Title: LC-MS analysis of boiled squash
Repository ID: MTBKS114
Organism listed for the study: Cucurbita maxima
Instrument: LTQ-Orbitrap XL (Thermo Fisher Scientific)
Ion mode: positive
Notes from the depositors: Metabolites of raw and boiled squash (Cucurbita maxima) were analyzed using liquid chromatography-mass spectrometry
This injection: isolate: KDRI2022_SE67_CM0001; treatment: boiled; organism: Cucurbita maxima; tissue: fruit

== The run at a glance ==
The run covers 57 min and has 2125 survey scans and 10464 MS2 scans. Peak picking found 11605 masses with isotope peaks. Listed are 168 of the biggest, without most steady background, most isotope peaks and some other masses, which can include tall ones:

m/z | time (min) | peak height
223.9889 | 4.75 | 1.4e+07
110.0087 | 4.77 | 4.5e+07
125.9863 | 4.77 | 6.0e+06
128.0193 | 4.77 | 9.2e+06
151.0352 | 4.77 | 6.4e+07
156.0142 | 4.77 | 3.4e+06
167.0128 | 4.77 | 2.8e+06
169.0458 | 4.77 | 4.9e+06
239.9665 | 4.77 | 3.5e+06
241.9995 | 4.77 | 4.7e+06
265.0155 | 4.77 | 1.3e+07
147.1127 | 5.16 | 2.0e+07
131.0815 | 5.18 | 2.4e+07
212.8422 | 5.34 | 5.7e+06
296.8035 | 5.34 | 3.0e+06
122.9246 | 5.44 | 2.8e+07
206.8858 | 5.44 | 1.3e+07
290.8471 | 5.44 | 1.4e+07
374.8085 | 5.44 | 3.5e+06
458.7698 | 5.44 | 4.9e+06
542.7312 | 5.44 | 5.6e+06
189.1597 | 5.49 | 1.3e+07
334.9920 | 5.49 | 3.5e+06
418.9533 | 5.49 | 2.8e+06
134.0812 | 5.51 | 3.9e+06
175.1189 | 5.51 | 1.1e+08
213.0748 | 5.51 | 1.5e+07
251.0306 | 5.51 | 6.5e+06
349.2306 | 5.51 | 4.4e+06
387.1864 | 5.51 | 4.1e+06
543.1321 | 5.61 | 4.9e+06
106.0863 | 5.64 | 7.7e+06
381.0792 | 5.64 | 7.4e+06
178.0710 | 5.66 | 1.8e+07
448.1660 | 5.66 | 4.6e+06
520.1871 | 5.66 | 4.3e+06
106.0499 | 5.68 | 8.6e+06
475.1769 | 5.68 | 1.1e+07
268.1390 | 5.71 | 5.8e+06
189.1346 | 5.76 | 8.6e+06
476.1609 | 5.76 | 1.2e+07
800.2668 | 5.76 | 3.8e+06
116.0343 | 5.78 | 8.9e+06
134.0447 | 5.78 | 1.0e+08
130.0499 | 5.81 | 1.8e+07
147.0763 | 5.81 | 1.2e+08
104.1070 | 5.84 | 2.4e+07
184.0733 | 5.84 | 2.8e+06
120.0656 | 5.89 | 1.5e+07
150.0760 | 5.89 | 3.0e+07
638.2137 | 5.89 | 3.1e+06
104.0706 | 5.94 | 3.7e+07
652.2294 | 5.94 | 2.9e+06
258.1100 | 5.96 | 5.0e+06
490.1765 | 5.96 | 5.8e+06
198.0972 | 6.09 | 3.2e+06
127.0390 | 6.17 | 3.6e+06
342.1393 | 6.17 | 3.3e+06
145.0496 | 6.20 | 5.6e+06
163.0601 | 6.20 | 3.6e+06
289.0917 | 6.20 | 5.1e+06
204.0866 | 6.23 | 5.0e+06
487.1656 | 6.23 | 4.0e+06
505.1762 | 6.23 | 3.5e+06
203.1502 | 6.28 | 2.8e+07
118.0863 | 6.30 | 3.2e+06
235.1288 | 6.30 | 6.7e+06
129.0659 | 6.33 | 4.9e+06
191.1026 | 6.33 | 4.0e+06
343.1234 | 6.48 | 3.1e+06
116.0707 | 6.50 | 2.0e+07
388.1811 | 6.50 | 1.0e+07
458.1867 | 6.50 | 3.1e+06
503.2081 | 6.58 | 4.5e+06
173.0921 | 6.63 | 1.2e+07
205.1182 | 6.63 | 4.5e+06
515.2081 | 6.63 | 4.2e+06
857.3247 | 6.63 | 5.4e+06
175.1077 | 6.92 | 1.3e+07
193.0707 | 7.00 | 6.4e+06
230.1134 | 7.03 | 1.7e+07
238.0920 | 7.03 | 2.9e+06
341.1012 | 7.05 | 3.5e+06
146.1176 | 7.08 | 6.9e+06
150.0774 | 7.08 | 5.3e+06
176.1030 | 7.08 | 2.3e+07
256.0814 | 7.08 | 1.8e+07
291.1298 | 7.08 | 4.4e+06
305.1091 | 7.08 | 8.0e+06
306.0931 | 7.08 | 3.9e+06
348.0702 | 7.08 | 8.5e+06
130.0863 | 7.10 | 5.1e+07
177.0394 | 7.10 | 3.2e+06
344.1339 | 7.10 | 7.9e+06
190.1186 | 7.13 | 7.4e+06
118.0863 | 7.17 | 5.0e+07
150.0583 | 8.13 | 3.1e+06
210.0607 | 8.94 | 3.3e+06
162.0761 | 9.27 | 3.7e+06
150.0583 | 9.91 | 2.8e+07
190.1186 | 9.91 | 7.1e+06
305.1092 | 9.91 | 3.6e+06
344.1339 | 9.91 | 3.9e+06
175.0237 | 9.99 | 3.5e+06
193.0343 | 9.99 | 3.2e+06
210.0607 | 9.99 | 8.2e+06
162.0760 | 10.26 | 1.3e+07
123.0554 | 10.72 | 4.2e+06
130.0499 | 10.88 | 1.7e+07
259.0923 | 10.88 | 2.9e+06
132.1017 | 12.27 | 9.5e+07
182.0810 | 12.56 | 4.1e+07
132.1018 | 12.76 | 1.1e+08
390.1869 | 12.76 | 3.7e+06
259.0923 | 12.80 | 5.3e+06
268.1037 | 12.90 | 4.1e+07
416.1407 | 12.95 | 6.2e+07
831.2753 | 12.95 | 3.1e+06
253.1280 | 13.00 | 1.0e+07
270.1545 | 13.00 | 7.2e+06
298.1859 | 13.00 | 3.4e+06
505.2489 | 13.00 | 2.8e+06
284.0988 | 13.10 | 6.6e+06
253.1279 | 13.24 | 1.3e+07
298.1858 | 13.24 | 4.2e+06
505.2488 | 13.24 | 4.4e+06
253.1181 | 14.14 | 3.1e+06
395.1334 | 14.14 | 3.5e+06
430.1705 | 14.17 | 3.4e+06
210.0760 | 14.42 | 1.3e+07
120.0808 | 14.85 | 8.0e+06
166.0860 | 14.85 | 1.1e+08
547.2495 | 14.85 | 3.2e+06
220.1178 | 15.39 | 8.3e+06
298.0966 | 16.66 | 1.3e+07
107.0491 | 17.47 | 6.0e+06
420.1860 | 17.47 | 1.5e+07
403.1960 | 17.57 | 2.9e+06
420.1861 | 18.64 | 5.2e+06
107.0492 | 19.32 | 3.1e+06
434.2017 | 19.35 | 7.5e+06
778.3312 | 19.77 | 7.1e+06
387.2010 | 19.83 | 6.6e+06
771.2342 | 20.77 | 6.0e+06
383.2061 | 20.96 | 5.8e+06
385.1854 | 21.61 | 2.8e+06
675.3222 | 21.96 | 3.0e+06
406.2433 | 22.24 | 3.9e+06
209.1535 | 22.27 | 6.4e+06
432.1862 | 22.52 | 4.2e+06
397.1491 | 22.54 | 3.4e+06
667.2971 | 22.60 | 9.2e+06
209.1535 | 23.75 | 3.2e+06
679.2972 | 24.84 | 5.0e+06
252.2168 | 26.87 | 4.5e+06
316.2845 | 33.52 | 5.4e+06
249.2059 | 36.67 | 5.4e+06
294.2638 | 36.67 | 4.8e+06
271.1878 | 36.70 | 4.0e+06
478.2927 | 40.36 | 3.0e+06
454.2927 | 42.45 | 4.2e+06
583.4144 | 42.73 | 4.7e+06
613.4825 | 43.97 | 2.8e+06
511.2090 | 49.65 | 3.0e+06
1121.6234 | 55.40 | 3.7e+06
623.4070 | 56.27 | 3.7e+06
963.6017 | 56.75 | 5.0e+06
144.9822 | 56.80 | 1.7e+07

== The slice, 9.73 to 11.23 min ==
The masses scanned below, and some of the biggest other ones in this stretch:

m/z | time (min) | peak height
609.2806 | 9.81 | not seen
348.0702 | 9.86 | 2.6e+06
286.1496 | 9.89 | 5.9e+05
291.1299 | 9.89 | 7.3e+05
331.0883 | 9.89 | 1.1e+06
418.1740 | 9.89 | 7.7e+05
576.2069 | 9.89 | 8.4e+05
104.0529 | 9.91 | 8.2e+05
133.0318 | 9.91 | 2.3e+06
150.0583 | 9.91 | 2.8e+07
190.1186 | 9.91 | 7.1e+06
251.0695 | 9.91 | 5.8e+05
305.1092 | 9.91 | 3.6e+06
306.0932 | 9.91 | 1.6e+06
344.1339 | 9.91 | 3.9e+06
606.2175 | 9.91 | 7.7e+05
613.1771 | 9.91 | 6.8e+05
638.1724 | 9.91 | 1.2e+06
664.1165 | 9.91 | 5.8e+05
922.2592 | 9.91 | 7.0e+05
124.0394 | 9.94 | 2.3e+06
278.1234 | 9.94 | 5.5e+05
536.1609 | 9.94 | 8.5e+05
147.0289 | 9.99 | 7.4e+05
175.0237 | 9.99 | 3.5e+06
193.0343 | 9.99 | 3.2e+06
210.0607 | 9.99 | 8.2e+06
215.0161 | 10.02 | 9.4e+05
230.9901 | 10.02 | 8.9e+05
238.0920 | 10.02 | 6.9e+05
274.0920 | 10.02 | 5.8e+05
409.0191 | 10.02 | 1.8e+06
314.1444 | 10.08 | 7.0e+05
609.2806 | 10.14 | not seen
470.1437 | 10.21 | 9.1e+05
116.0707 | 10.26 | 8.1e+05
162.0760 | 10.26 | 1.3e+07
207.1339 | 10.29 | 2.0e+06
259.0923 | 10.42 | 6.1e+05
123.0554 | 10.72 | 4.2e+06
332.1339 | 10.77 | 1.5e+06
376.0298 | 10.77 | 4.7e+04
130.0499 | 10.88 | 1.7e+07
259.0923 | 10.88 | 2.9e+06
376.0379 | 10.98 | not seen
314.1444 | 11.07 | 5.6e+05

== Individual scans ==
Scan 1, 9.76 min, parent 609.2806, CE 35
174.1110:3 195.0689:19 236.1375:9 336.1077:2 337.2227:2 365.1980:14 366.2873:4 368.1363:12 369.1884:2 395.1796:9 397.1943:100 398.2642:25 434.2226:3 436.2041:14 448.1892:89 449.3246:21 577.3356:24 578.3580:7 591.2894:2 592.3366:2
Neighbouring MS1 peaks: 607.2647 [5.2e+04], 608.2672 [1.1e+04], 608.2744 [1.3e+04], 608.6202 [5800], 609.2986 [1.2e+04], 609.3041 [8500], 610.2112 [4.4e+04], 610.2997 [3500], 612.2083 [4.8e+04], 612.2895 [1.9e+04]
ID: Tentatively Reserpine, COC(=O)C1C2CC3c4[nH]c5cc(OC)ccc5c4CCN3CC2CC(OC(=O)c2cc(OC)c(OC)c(OC)c2)C1OC (C33H40N2O9, [M+H]+).
Fragment ions: 395.1796 = C19H27N2O7+; 448.1892 = C30H26NO3+
Possible structures for C33H40N2O9 [M+H]+ (probability): Reserpine, COC(=O)C1C2CC3c4[nH]c5cc(OC)ccc5c4CCN3CC2CC(OC(=O)c2cc(OC)c(OC)c(OC)c2)C1OC: 56%; Methoserpidine, COC(=O)C1C2CC3c4[nH]c5ccc(OC)cc5c4CCN3CC2CC(OC(=O)c2cc(OC)c(OC)c(OC)c2)C1OC: 26%; none of these: 18%

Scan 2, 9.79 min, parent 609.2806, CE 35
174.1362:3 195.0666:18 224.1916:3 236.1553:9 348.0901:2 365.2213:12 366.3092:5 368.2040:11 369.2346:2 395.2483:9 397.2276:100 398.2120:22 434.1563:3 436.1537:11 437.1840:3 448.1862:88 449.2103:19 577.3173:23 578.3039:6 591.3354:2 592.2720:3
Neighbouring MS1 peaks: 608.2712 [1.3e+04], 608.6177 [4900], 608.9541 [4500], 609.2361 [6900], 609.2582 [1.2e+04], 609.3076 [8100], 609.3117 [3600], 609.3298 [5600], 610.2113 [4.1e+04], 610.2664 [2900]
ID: Tentatively Reserpine, COC(=O)C1C2CC3c4[nH]c5cc(OC)ccc5c4CCN3CC2CC(OC(=O)c2cc(OC)c(OC)c(OC)c2)C1OC (C33H40N2O9, [M+H]+). This scan alone may not settle the call.
Fragment ions: 195.0666 = C10H11O4+; 365.2213 = C23H29N2O2+; 395.2483 = C28H31N2+; 397.2276 = C27H29N2O+; 398.2120 = C27H28NO2+
Possible structures for C33H40N2O9 [M+H]+ (probability): Reserpine, COC(=O)C1C2CC3c4[nH]c5cc(OC)ccc5c4CCN3CC2CC(OC(=O)c2cc(OC)c(OC)c(OC)c2)C1OC: 53%; Methoserpidine, COC(=O)C1C2CC3c4[nH]c5ccc(OC)cc5c4CCN3CC2CC(OC(=O)c2cc(OC)c(OC)c(OC)c2)C1OC: 21%; none of these: 26%

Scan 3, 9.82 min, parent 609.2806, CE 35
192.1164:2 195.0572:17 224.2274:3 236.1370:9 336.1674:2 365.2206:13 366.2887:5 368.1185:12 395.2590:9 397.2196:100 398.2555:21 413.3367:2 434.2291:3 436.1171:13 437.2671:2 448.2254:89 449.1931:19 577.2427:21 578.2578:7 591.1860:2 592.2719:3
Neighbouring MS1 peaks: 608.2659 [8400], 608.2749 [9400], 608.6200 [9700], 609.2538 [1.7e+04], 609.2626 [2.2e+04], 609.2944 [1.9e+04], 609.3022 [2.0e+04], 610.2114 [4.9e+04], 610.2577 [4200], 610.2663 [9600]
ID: Ion formula probably C33H41N2O9+. Class: Corynanthean-type alkaloids.
Fragment ions: 195.0572 = C12H7N2O+; 395.2590 = C26H35O3+; 448.2254 = C31H30NO2+

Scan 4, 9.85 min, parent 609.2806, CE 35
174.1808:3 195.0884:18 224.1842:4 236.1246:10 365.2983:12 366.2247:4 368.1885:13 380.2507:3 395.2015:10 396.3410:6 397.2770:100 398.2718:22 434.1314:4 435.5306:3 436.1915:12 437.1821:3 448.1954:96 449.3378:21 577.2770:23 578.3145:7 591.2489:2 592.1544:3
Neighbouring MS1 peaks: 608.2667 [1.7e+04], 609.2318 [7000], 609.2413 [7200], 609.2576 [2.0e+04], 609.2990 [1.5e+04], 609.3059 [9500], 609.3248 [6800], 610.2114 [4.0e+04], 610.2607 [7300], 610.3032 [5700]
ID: Tentatively Reserpine, COC(=O)C1C2CC3c4[nH]c5cc(OC)ccc5c4CCN3CC2CC(OC(=O)c2cc(OC)c(OC)c(OC)c2)C1OC (C33H40N2O9, [M+H]+).
Fragment ions: 365.2983 = C25H37N2+; 448.1954 = C23H30NO8+
Possible structures for C33H40N2O9 [M+H]+ (probability): Reserpine, COC(=O)C1C2CC3c4[nH]c5cc(OC)ccc5c4CCN3CC2CC(OC(=O)c2cc(OC)c(OC)c(OC)c2)C1OC: 56%; Methoserpidine, COC(=O)C1C2CC3c4[nH]c5ccc(OC)cc5c4CCN3CC2CC(OC(=O)c2cc(OC)c(OC)c(OC)c2)C1OC: 5%; none of these: 39%

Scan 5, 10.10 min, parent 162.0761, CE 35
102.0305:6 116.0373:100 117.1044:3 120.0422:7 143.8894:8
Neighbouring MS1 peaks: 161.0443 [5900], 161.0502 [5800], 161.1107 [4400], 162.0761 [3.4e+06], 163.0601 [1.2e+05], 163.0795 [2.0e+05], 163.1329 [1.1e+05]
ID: Ion formula probably C6H12NO4+. This scan alone may not settle the call. Much of the strong signal is not assigned to this ion.

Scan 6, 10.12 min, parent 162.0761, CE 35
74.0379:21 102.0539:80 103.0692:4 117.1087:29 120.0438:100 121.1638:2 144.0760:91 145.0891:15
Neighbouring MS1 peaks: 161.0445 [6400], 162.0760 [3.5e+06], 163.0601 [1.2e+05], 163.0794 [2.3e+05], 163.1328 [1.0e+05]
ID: Ion formula probably C6H12NO4+. This scan alone may not settle the call. Much of the strong signal is not assigned to this ion.

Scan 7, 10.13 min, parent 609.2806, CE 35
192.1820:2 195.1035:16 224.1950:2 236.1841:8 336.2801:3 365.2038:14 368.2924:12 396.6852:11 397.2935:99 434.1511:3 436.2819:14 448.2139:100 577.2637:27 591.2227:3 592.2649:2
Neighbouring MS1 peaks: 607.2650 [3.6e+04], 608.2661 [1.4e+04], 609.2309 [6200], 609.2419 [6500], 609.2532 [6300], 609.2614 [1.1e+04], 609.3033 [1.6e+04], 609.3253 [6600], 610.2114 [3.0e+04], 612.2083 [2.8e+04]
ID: Ion formula probably C33H41N2O9+. This scan alone may not settle the call.

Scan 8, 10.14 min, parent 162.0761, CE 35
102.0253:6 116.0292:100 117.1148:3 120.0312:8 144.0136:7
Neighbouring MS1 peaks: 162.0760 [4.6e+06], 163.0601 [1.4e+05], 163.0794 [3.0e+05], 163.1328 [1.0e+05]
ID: Ion formula probably C6H12NO4+. This scan alone may not settle the call. Much of the strong signal is not assigned to this ion.

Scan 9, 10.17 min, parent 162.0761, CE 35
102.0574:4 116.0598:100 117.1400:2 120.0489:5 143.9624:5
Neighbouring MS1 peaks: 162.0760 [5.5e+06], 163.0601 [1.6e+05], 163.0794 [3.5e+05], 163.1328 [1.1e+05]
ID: Ion formula probably C6H12NO4+. This scan alone may not settle the call. Much of the strong signal is not assigned to this ion.

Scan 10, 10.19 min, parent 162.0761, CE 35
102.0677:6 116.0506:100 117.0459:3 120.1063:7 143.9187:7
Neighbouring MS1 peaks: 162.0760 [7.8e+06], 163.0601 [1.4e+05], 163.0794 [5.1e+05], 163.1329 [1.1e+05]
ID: Ion formula probably C6H12NO4+. This scan alone may not settle the call. Much of the strong signal is not assigned to this ion.

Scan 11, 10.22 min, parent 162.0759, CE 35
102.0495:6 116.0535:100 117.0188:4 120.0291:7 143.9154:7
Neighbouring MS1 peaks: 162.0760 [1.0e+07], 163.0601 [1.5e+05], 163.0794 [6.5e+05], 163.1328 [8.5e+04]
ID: Ion formula probably C6H12NO4+. This scan alone may not settle the call. Much of the strong signal is not assigned to this ion.

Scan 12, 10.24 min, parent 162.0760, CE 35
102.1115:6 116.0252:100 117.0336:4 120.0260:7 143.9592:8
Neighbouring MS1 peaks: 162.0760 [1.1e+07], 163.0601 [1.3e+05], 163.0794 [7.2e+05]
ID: Ion formula probably C6H12NO4+. This scan alone may not settle the call. Much of the strong signal is not assigned to this ion.

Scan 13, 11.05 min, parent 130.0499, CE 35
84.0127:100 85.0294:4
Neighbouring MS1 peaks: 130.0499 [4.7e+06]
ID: Ion formula probably C5H8NO3+. Much of the strong signal is not assigned to this ion.

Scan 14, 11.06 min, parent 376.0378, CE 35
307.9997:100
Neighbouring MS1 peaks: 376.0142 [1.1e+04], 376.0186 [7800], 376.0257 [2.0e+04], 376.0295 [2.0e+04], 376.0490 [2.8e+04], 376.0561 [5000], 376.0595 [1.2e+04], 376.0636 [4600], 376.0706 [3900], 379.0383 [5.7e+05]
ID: [M+H]+ of C15H16Cl3N3O2, probably Prochloraz, CCCN(CCOc1c(Cl)cc(Cl)cc1Cl)C(=O)n1ccnc1. This scan alone may not settle the call.
Fragment ions: 307.9997 = C12H13Cl3NO2+ (*C(=O)N(CCC)CCOc1c(Cl)cc(Cl)cc1Cl)
Possible structures for C15H16Cl3N3O2 [M+H]+ (probability): Prochloraz, CCCN(CCOc1c(Cl)cc(Cl)cc1Cl)C(=O)n1ccnc1: 80%; none of these: 20%

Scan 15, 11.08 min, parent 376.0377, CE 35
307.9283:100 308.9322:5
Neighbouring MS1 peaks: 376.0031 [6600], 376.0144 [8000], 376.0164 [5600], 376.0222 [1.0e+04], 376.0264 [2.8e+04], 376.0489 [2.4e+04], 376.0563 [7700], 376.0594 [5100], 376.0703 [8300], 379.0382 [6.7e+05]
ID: Ion formula probably C15H17Cl3N3O2+. This scan alone may not settle the call. Much of the strong signal is not assigned to this ion.

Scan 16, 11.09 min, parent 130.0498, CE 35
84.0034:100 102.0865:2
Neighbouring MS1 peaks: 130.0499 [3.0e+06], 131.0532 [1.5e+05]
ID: Ion formula probably C5H8NO3+. This scan alone may not settle the call. Much of the strong signal is not assigned to this ion.

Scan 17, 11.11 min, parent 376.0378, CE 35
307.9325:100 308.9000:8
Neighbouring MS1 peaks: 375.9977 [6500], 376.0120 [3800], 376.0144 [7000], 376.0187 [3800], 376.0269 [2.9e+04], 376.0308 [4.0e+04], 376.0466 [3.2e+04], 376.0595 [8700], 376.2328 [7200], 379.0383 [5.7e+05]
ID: Ion formula probably C15H17Cl3N3O2+. This scan alone may not settle the call. Much of the strong signal is not assigned to this ion.

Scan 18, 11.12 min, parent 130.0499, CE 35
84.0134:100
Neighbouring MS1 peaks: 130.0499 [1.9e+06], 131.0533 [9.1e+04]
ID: Ion formula probably C5H8NO3+. This scan alone may not settle the call. Much of the strong signal is not assigned to this ion.

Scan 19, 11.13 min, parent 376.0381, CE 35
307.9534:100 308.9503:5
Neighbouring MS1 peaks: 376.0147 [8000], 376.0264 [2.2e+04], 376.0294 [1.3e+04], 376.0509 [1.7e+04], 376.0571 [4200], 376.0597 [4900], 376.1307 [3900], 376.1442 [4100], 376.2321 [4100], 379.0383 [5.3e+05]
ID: Ion formula probably C15H17Cl3N3O2+. This scan alone may not settle the call. Much of the strong signal is not assigned to this ion.

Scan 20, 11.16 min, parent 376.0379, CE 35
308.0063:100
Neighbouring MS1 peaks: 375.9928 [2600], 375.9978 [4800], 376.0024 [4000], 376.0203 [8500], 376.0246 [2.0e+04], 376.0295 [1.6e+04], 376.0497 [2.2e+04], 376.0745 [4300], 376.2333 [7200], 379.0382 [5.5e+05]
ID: Ion formula probably C15H17Cl3N3O2+. This scan alone may not settle the call. Much of the strong signal is not assigned to this ion.

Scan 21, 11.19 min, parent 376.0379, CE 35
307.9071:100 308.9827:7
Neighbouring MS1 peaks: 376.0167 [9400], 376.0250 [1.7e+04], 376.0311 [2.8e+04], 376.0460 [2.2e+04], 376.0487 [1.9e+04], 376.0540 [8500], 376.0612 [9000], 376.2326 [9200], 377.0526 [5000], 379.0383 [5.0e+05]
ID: Ion formula probably C15H17Cl3N3O2+. This scan alone may not settle the call. Much of the strong signal is not assigned to this ion.

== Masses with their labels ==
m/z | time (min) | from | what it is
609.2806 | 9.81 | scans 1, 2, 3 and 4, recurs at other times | tentatively Reserpine, C33H40N2O9 [M+H]+, often an added standard (not in the survey scan, so doubtful) (perhaps background, or a peak's tail)
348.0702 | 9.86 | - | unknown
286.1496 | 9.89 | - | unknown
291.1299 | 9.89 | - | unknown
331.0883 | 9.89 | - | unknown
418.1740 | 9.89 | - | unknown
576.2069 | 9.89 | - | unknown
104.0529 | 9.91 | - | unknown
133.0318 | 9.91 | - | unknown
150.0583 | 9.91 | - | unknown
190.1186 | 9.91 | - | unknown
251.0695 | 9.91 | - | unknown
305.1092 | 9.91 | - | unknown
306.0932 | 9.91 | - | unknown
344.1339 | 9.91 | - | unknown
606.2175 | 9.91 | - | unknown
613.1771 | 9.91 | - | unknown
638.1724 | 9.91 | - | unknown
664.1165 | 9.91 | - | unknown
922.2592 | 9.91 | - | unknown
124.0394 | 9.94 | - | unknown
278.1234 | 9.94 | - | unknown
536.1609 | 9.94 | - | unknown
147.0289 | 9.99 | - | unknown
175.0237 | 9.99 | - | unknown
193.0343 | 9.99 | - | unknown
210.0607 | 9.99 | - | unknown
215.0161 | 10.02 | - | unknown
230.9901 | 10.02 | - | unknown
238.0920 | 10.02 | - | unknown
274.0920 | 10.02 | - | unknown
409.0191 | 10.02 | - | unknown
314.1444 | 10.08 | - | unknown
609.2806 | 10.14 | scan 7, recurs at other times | tentatively C33H41N2O9+ (not in the survey scan, so doubtful) (perhaps background, or a peak's tail)
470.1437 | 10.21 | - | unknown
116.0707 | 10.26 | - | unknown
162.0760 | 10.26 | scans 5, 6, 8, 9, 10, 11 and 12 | tentatively C6H12NO4+ (the spectrum may be mixed)
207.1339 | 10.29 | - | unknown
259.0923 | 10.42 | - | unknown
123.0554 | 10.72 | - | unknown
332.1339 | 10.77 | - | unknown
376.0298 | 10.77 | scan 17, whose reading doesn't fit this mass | unknown
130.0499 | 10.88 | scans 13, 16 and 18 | tentatively C5H8NO3+ (the spectrum may be mixed)
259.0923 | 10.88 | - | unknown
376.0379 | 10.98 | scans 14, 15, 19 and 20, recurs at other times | likely Prochloraz, C15H16Cl3N3O2 [M+H]+ (not in the survey scan, so doubtful) (perhaps background, or a peak's tail)
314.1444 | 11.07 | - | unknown